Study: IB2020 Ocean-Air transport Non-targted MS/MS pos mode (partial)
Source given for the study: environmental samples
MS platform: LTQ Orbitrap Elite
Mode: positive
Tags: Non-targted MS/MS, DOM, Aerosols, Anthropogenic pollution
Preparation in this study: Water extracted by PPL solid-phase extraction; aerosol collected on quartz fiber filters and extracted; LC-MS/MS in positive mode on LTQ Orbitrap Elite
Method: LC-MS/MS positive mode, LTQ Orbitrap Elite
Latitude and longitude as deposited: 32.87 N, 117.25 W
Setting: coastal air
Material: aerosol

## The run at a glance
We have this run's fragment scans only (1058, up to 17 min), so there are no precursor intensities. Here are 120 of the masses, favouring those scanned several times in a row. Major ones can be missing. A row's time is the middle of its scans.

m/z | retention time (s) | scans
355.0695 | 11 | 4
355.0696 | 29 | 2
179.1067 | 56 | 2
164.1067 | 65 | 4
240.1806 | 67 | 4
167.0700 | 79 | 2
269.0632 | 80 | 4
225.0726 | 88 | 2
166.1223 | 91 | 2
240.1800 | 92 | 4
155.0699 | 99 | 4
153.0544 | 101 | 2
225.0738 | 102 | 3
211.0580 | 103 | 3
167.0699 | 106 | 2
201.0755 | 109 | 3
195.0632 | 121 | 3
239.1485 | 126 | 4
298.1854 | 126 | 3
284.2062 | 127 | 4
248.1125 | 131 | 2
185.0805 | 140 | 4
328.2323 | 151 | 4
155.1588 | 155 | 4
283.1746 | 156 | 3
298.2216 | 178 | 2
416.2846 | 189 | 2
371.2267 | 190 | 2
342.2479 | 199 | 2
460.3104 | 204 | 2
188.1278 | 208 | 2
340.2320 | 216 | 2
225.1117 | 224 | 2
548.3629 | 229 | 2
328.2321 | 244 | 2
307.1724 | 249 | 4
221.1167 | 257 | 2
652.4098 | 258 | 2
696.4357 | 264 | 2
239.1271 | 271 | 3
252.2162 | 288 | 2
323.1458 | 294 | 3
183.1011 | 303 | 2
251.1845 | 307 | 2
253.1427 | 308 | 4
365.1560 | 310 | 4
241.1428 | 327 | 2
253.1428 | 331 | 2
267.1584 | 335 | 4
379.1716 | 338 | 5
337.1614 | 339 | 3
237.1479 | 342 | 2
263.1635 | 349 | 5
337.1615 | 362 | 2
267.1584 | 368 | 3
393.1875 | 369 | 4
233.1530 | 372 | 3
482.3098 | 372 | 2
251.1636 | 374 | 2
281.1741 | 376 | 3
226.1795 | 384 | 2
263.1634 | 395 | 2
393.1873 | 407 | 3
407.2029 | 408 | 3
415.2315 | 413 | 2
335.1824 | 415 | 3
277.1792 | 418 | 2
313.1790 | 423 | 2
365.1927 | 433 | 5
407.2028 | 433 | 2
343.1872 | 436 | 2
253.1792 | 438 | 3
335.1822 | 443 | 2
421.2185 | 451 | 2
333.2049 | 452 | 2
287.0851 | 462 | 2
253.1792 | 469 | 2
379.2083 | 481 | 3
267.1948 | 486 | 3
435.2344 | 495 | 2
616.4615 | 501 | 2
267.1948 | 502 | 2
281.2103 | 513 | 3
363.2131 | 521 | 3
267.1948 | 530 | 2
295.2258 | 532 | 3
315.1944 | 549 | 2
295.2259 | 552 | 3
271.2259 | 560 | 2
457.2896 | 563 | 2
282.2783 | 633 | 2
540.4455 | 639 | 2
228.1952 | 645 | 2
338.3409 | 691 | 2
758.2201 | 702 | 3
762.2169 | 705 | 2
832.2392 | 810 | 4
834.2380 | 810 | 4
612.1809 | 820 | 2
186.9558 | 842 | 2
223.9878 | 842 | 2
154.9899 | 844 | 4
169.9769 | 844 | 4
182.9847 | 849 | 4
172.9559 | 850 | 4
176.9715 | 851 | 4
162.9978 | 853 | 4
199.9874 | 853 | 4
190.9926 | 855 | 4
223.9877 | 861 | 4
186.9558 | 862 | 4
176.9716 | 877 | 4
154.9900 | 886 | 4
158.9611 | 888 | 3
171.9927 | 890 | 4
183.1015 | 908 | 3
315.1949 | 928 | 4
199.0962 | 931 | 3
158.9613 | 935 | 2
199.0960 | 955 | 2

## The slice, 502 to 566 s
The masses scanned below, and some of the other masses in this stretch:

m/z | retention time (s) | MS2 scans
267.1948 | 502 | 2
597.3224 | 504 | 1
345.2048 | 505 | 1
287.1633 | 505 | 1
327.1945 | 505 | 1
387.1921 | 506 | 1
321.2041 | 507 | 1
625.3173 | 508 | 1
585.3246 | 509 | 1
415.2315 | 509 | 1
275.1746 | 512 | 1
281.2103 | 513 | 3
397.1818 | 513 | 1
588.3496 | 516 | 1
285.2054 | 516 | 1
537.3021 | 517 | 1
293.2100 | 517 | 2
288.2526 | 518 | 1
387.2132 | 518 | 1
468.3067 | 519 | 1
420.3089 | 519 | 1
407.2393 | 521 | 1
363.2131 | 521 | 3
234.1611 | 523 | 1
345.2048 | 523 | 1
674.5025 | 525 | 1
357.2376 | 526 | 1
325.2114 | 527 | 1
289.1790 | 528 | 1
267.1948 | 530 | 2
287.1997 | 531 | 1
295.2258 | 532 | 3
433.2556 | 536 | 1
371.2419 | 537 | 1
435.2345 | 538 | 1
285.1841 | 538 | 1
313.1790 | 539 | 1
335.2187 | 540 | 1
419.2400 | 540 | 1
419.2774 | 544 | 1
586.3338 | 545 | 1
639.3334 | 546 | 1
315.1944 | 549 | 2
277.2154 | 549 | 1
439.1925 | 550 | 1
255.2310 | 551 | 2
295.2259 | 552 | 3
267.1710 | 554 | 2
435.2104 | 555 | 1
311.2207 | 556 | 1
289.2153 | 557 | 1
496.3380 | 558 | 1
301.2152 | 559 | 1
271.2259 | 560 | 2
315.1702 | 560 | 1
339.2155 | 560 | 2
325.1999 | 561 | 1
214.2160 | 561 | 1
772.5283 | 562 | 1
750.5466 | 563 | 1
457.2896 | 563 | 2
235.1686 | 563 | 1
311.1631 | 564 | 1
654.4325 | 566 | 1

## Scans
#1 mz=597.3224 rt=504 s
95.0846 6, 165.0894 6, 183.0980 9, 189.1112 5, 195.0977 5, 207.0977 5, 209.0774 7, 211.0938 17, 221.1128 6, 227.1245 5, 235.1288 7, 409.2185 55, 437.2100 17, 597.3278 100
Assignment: No confident formula. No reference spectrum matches.

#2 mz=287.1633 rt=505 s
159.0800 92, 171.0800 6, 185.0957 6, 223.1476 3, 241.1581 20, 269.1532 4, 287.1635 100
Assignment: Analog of 1,4a-dimethyl-9-oxo-7-propan-2-yl-3,4,10,10a-tetrahydro-2H-phenanthrene-1-carboxylic acid (CC(C)c1ccc2c(c1)C(=O)CC1C(C)(C(=O)O)CCCC21C); mass difference -28.0313, -C2H4. Likely C18H22O3, observed as [M+H]+. Treat the relationship as a lead only.
Peak assignments:
159.0800 C11H11O+
171.0800 C12H11O+
185.0957 C13H13O+
223.1476 C17H19+
241.1581 C17H21O+
287.1635 C18H23O3+ precursor

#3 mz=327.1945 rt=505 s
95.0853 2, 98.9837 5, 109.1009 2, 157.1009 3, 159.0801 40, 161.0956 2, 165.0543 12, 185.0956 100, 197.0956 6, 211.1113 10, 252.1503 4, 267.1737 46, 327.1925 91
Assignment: The ion is C21H27O3+. (p = 1.00).
Peak assignments:
159.0801 C11H11O+
165.0543 C9H9O3+
185.0956 C13H13O+
197.0956 C14H13O+
211.1113 C15H15O+
267.1737 C19H23O+
327.1925 C21H27O3+ precursor

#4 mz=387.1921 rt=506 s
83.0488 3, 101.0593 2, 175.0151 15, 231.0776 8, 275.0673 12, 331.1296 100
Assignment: Tentative composition C21H32KO4+. Another ion of the same compound would help confirm this. (p = 0.66).
Peak assignments:
175.0151 C8H8KO2+
231.0776 C12H16KO2+
275.0673 C13H16KO4+
331.1296 C17H24KO4+

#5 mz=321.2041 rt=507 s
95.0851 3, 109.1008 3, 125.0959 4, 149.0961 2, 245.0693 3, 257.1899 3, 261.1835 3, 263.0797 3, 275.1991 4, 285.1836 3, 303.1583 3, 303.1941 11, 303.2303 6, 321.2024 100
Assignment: Precursor loses H2O to 303.1941, 2 H2O to 285.1836, CH2O2 to 275.1991, C2H4O2 to 261.1835. Small ions: 125.0959 C8H13O+, 109.1008 C8H13+, 95.0851 C7H11+. No confident formula. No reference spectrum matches.

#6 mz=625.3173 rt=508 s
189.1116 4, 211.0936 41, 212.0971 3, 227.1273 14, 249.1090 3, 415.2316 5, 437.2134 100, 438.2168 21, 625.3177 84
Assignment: Tentative composition C30H50NaO12+.
Peak assignments:
211.0936 C9H16NaO4+
227.1273 C12H19O4+
415.2316 C21H35O8+
437.2134 C21H34NaO8+
625.3177 C30H50NaO12+ precursor

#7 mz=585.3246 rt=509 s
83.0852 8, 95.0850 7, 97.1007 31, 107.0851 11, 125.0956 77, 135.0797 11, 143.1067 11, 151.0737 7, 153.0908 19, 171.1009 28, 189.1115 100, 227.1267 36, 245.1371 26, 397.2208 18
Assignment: Tentative composition C30H49O11+.
Peak assignments:
83.0852 C6H11+
95.0850 C7H11+
97.1007 C7H13+
107.0851 C8H11+
125.0956 C8H13O+
135.0797 C9H11O+
143.1067 C8H15O2+
153.0908 C9H13O2+
171.1009 C9H15O3+
189.1115 C9H17O4+
227.1267 C12H19O4+
245.1371 C12H21O5+
397.2208 C21H33O7+

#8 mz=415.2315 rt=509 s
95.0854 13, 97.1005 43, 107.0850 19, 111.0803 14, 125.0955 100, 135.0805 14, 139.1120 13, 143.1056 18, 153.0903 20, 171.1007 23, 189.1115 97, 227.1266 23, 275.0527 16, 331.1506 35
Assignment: Tentative composition C21H35O8+. (p = 0.58).
Peak assignments:
95.0854 C7H11+
97.1005 C7H13+
107.0850 C8H11+
111.0803 C7H11O+
125.0955 C8H13O+
135.0805 C9H11O+
139.1120 C9H15O+
143.1056 C8H15O2+
153.0903 C9H13O2+
171.1007 C9H15O3+
189.1115 C9H17O4+
227.1266 C12H19O4+

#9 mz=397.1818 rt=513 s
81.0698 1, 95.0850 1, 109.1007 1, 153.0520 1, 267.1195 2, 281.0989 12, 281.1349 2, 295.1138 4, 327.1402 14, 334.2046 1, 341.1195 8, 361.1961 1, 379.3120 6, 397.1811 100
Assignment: Likely formula C18H30O8 ([M+Na]+, ion C18H30NaO8+). (p = 0.99). Likely class: Carboxylic acids and derivatives.
Peak assignments:
81.0698 C6H9+
95.0850 C7H11+
109.1007 C8H13+
153.0520 C6H10NaO3+
267.1195 C12H20NaO5+
281.0989 C12H18NaO6+
281.1349 C13H22NaO5+
295.1138 C13H20NaO6+
327.1402 C14H24NaO7+
341.1195 C14H22NaO8+
397.1811 C18H30NaO8+ precursor

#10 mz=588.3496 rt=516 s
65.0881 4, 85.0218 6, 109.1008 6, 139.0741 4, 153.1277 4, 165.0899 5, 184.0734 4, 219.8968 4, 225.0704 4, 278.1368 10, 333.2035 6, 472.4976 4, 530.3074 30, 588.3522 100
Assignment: Small ions: 109.1008 C8H13+. No confident formula. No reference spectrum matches.

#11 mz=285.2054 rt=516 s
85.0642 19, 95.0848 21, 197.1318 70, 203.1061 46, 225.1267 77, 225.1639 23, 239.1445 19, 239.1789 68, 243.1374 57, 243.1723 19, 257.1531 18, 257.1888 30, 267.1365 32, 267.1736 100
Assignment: The ion is C16H29O4+. Another ion of the same compound would help confirm this.

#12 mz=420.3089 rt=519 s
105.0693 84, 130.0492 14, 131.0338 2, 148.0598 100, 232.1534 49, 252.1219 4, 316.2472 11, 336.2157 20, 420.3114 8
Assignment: Likely formula C25H41NO4 ([M+H]+, ion C25H42NO4+). (p = 0.77). Likely class: Carboxylic acids and derivatives.
Peak assignments:
105.0693 C8H9+
130.0492 C5H8NO3+
148.0598 C5H10NO4+
232.1534 C11H22NO4+
252.1219 C13H18NO4+
316.2472 C17H34NO4+
336.2157 C19H30NO4+
420.3114 C25H42NO4+ precursor

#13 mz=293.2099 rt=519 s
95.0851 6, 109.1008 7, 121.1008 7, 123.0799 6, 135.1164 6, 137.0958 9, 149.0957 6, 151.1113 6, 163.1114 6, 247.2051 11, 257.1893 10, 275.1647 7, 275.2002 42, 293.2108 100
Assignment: The ion is C18H29O3+. (p = 1.00).
Peak assignments:
95.0851 C7H11+
109.1008 C8H13+
121.1008 C9H13+
123.0799 C8H11O+
135.1164 C10H15+
137.0958 C9H13O+
149.0957 C10H13O+
151.1113 C10H15O+
163.1114 C11H15O+
247.2051 C17H27O+
257.1893 C18H25O+
275.2002 C18H27O2+
293.2108 C18H29O3+ precursor

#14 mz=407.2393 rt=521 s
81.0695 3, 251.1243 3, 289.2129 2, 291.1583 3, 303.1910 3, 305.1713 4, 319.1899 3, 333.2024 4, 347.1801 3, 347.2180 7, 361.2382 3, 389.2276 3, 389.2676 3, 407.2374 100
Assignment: Tentative composition C21H36NaO6+. (p = 0.82).
Peak assignments:
81.0695 C6H9+
251.1243 C12H20NaO4+
289.2129 C17H30NaO2+
303.1910 C17H28NaO3+
305.1713 C16H26NaO4+
319.1899 C19H27O4+
333.2024 C18H30NaO4+
347.2180 C19H32NaO4+
389.2276 C21H34NaO5+
407.2374 C21H36NaO6+ precursor

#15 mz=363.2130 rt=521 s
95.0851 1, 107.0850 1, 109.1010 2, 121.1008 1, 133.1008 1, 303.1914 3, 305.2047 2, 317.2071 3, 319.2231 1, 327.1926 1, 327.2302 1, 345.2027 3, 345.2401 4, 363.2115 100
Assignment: Tentative composition C19H32NaO5+. (p = 0.59).
Peak assignments:
95.0851 C7H11+
107.0850 C8H11+
109.1010 C8H13+
121.1008 C9H13+
133.1008 C10H13+
303.1914 C17H28NaO3+
317.2071 C18H30NaO3+
319.2231 C18H32NaO3+
345.2027 C19H30NaO4+
363.2115 C19H32NaO5+ precursor

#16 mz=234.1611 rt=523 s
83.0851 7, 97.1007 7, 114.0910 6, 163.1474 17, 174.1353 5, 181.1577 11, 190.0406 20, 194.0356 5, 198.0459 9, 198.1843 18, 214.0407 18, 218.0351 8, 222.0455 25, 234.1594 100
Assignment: Precursor loses HCl to 198.1843. Small ions: 163.1474 C12H19+, 114.0910 C6H12NO+, 97.1007 C7H13+, 83.0851 C6H11+. No confident formula. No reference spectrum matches.

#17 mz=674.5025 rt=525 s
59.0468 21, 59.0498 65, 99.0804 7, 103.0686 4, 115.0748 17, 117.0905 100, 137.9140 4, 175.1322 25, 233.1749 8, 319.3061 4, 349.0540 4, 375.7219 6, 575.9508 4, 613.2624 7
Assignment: Tentatively PPG (11), CC(O)COC(C)COC(C)COC(C)COC(C)COC(C)COC(C)COC(C)COC(C)COC(C)COC(C)CO (C33H68O12, [M+NH4]+). (p = 0.67). Likely class: Organooxygen compounds. A better scan would help confirm this.
Peak assignments:
59.0498 C3H7O+
99.0804 C6H11O+
115.0748 C6H11O2+
117.0905 C6H13O2+
175.1322 C9H19O3+
Structure candidates for C33H68O12 [M+NH4]+, most likely first:
PPG (11), CC(O)COC(C)COC(C)COC(C)COC(C)COC(C)COC(C)COC(C)COC(C)COC(C)COC(C)CO: 0.67
not listed: 0.33

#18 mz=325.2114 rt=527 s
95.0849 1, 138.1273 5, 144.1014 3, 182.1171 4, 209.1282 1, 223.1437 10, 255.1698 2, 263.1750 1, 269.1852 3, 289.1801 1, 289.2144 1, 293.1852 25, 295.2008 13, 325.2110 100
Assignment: Likely formula C17H28N2O4 ([M+H]+, ion C17H29N2O4+). (p = 0.86).
Peak assignments:
138.1273 C9H16N+
144.1014 C7H14NO2+
182.1171 C10H16NO2+
209.1282 C11H17N2O2+
223.1437 C12H19N2O2+
255.1698 C13H23N2O3+
263.1750 C15H23N2O2+
269.1852 C14H25N2O3+
293.1852 C16H25N2O3+
295.2008 C16H27N2O3+
325.2110 C17H29N2O4+ precursor

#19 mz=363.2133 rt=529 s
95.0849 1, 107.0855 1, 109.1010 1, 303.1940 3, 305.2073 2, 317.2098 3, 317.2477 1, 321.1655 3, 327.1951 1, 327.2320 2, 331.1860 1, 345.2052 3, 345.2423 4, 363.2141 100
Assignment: Tentative composition C19H32NaO5+. (p = 0.59).
Peak assignments:
95.0849 C7H11+
107.0855 C8H11+
109.1010 C8H13+
303.1940 C19H27O3+
305.2073 C17H30NaO3+
321.1655 C16H26NaO5+
331.1860 C18H28NaO4+
363.2141 C19H32NaO5+ precursor

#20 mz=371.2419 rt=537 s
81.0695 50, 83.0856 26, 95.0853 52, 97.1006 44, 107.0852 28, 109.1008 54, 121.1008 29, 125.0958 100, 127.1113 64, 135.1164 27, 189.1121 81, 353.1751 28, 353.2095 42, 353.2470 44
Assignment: Likely formula C20H34O6 ([M+H]+, ion C20H35O6+). (p = 0.71).
Peak assignments:
81.0695 C6H9+
83.0856 C6H11+
95.0853 C7H11+
97.1006 C7H13+
107.0852 C8H11+
109.1008 C8H13+
121.1008 C9H13+
125.0958 C8H13O+
127.1113 C8H15O+
135.1164 C10H15+
189.1121 C9H17O4+

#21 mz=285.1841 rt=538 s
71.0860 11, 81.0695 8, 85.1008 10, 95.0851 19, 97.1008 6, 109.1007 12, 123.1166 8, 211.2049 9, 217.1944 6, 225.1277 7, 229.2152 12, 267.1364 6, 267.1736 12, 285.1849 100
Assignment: The ion is C19H25O2+. (p = 0.99).
Peak assignments:
71.0860 C5H11+
81.0695 C6H9+
85.1008 C6H13+
95.0851 C7H11+
97.1008 C7H13+
109.1007 C8H13+
123.1166 C9H15+
267.1736 C19H23O+
285.1849 C19H25O2+ precursor

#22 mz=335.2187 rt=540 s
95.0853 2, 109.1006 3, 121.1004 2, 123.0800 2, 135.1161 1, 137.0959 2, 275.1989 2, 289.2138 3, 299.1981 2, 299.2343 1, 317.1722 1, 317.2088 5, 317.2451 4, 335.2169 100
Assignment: Tentative composition C18H32NaO4+. A better scan would help confirm this. (p = 0.82).
Peak assignments:
95.0853 C7H11+
109.1006 C8H13+
121.1004 C9H13+
123.0800 C8H11O+
135.1161 C10H15+
137.0959 C9H13O+
275.1989 C18H27O2+
335.2169 C18H32NaO4+ precursor

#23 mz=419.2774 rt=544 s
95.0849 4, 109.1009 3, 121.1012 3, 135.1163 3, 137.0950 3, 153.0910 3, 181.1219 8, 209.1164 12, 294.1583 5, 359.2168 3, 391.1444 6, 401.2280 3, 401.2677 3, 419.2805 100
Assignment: Precursor loses H2O to 401.2677. Small ions: 135.1163 C10H15+, 109.1009 C8H13+, 95.0849 C7H11+. No confident formula. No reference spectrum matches.

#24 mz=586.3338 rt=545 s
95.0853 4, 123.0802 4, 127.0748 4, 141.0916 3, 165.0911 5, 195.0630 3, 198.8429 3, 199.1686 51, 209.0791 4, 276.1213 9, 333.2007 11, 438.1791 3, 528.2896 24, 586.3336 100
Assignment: Tentative composition C31H49NNaO8+. A better scan would help confirm this. (p = 0.81).
Peak assignments:
95.0853 C7H11+
123.0802 C8H11O+
127.0748 C7H11O2+
165.0911 C10H13O2+
195.0630 C8H12NaO4+
199.1686 C12H23O2+
209.0791 C11H13O4+
276.1213 C15H18NO4+
586.3336 C31H49NNaO8+ precursor

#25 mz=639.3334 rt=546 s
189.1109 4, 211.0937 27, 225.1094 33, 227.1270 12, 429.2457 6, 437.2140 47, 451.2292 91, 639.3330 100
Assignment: Likely formula C31H52O12 ([M+Na]+, ion C31H52NaO12+). (p = 0.99). Likely class: Glycerolipids.
Peak assignments:
189.1109 C9H17O4+
211.0937 C9H16NaO4+
225.1094 C10H18NaO4+
227.1270 C12H19O4+
429.2457 C22H37O8+
437.2140 C21H34NaO8+
451.2292 C22H36NaO8+
639.3330 C31H52NaO12+ precursor

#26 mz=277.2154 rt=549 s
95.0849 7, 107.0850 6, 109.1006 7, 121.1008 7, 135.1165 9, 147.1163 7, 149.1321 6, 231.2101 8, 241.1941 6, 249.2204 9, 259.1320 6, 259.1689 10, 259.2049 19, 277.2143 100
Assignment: The ion is C18H29O2+. (p = 1.00).
Peak assignments:
95.0849 C7H11+
107.0850 C8H11+
109.1006 C8H13+
121.1008 C9H13+
135.1165 C10H15+
147.1163 C11H15+
149.1321 C11H17+
231.2101 C17H27+
241.1941 C18H25+
249.2204 C17H29O+
259.2049 C18H27O+
277.2143 C18H29O2+ precursor

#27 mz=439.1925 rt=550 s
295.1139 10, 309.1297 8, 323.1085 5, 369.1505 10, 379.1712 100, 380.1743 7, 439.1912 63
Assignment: Likely formula C20H32O9 ([M+Na]+, ion C20H32NaO9+). (p = 0.91).
Peak assignments:
295.1139 C13H20NaO6+
309.1297 C14H22NaO6+
323.1085 C14H20NaO7+
369.1505 C16H26NaO8+
379.1712 C18H28NaO7+
439.1912 C20H32NaO9+ precursor

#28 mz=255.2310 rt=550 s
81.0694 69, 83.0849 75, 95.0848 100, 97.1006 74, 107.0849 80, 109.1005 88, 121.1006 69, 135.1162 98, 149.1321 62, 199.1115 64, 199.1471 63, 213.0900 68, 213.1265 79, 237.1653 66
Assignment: The ion is C16H31O2+.

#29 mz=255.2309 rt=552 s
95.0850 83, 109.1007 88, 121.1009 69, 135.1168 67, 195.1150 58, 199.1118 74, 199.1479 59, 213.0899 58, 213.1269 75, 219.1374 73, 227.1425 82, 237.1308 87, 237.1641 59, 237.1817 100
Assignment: Tentative composition C16H31O2+.

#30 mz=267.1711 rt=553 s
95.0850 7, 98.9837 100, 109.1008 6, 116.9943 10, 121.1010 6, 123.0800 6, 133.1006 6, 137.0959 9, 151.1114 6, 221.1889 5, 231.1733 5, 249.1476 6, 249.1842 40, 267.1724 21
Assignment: [M+H]+ of C12H27O4P, probably Tributyl phosphate, CCCCOP(=O)(OCCCC)OCCCC. (p = 0.79). Likely class: Organic phosphoric acids and derivatives.
Peak assignments:
95.0850 C7H11+
98.9837 H4O4P+
109.1008 C8H13+
121.1010 C9H13+
123.0800 C8H11O+
133.1006 C10H13+
137.0959 C9H13O+
151.1114 C10H15O+
267.1724 C12H28O4P+ precursor
Structure candidates for C12H27O4P [M+H]+, most likely first:
Tributyl phosphate, CCCCOP(=O)(OCCCC)OCCCC: 0.79
not listed: 0.21

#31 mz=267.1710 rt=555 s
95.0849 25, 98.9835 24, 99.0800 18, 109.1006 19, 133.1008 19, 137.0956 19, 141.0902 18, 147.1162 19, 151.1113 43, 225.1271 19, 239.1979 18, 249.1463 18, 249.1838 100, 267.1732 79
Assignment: The ion is C12H28O4P+. A better scan would help confirm this. (p = 0.97).
Peak assignments:
95.0849 C7H11+
98.9835 H4O4P+
99.0800 C6H11O+
109.1006 C8H13+
133.1008 C10H13+
137.0956 C9H13O+
147.1162 C11H15+
151.1113 C10H15O+
267.1732 C12H28O4P+ precursor

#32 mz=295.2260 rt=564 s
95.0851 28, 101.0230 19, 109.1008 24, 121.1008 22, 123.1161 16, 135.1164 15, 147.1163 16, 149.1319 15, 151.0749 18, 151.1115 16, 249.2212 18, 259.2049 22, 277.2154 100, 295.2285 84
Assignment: C18H30O3, [M+H]+: FA 18:3;O or an isomer (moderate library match). The places of the oxygens and of any double bond are not determined.
Peak assignments:
95.0851 C7H11+
109.1008 C8H13+
121.1008 C9H13+
123.1161 C9H15+
135.1164 C10H15+
147.1163 C11H15+
149.1319 C11H17+
151.1115 C10H15O+
249.2212 C17H29O+
259.2049 C18H27O+
277.2154 C18H29O2+
295.2285 C18H31O3+ precursor

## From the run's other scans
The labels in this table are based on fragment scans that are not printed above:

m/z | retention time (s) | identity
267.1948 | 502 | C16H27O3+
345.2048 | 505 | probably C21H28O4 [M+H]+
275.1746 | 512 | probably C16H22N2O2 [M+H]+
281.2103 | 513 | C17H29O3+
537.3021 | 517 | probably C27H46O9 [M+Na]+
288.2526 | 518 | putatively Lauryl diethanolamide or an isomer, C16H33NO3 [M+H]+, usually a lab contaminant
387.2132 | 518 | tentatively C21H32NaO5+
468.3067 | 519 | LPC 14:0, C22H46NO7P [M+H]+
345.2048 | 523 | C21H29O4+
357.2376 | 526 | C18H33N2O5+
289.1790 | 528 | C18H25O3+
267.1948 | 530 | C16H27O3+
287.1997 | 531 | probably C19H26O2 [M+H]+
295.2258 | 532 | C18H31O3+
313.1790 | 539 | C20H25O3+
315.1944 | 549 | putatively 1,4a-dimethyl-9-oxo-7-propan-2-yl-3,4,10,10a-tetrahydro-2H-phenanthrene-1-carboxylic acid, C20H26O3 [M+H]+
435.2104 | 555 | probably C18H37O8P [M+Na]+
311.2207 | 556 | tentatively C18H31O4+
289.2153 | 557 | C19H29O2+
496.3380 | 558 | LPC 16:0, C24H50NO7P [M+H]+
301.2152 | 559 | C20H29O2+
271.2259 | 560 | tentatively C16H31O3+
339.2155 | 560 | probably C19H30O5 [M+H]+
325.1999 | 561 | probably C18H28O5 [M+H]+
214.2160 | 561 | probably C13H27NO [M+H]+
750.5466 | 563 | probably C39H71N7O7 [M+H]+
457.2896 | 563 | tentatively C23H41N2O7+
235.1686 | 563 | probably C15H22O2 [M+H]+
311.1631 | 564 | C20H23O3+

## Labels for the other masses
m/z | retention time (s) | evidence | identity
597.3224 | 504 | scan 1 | no label
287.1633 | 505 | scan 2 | probably C18H22O3 [M+H]+
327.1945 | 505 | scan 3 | C21H27O3+
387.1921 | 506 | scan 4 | tentatively C21H32KO4+
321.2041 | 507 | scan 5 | no label
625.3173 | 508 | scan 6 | tentatively C30H50NaO12+
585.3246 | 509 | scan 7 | tentatively C30H49O11+
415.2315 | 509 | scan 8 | tentatively C21H35O8+
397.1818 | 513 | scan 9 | probably C18H30O8 [M+Na]+
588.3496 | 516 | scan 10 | no label
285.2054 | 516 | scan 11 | probably C16H29O4+
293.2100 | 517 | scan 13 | C18H29O3+
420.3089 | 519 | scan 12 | probably C25H41NO4 [M+H]+
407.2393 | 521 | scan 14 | tentatively C21H36NaO6+
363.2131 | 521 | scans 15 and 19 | tentatively C19H32NaO5+
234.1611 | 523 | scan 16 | no label
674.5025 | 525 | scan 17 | tentatively PPG (11), C33H68O12 [M+NH4]+, usually a lab contaminant
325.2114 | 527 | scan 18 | probably C17H28N2O4 [M+H]+
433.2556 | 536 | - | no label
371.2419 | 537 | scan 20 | probably C20H34O6 [M+H]+
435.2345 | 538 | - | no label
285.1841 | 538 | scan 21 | C19H25O2+
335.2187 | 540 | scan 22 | tentatively C18H32NaO4+
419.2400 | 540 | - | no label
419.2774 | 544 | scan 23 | no label
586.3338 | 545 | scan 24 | tentatively C31H49NNaO8+
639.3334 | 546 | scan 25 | probably C31H52O12 [M+Na]+
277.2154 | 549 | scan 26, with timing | probably [M+H-H2O]+ of the molecule that gives 295.2259 (tentatively FA 18:3;O or an isomer)
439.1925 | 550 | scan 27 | probably C20H32O9 [M+Na]+
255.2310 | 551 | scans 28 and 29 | probably C16H31O2+
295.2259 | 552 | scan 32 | tentatively FA 18:3;O or an isomer, C18H30O3 [M+H]+
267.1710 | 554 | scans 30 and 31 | likely Tributyl phosphate, C12H27O4P [M+H]+, usually a lab contaminant
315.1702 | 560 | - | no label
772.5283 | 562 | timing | probably [M+Na]+ of the molecule that gives 750.5466 (C39H71N7O7)
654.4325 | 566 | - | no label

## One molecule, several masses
- At 552 s, 2 masses probably come from one molecule, tentatively FA 18:3;O or an isomer (C18H30O3): 295.2259 [M+H]+ and 277.2154 [M+H-H2O]+.
- At 563 s, 2 masses probably come from one molecule, C39H71N7O7: 750.5466 [M+H]+ and 772.5283 [M+Na]+.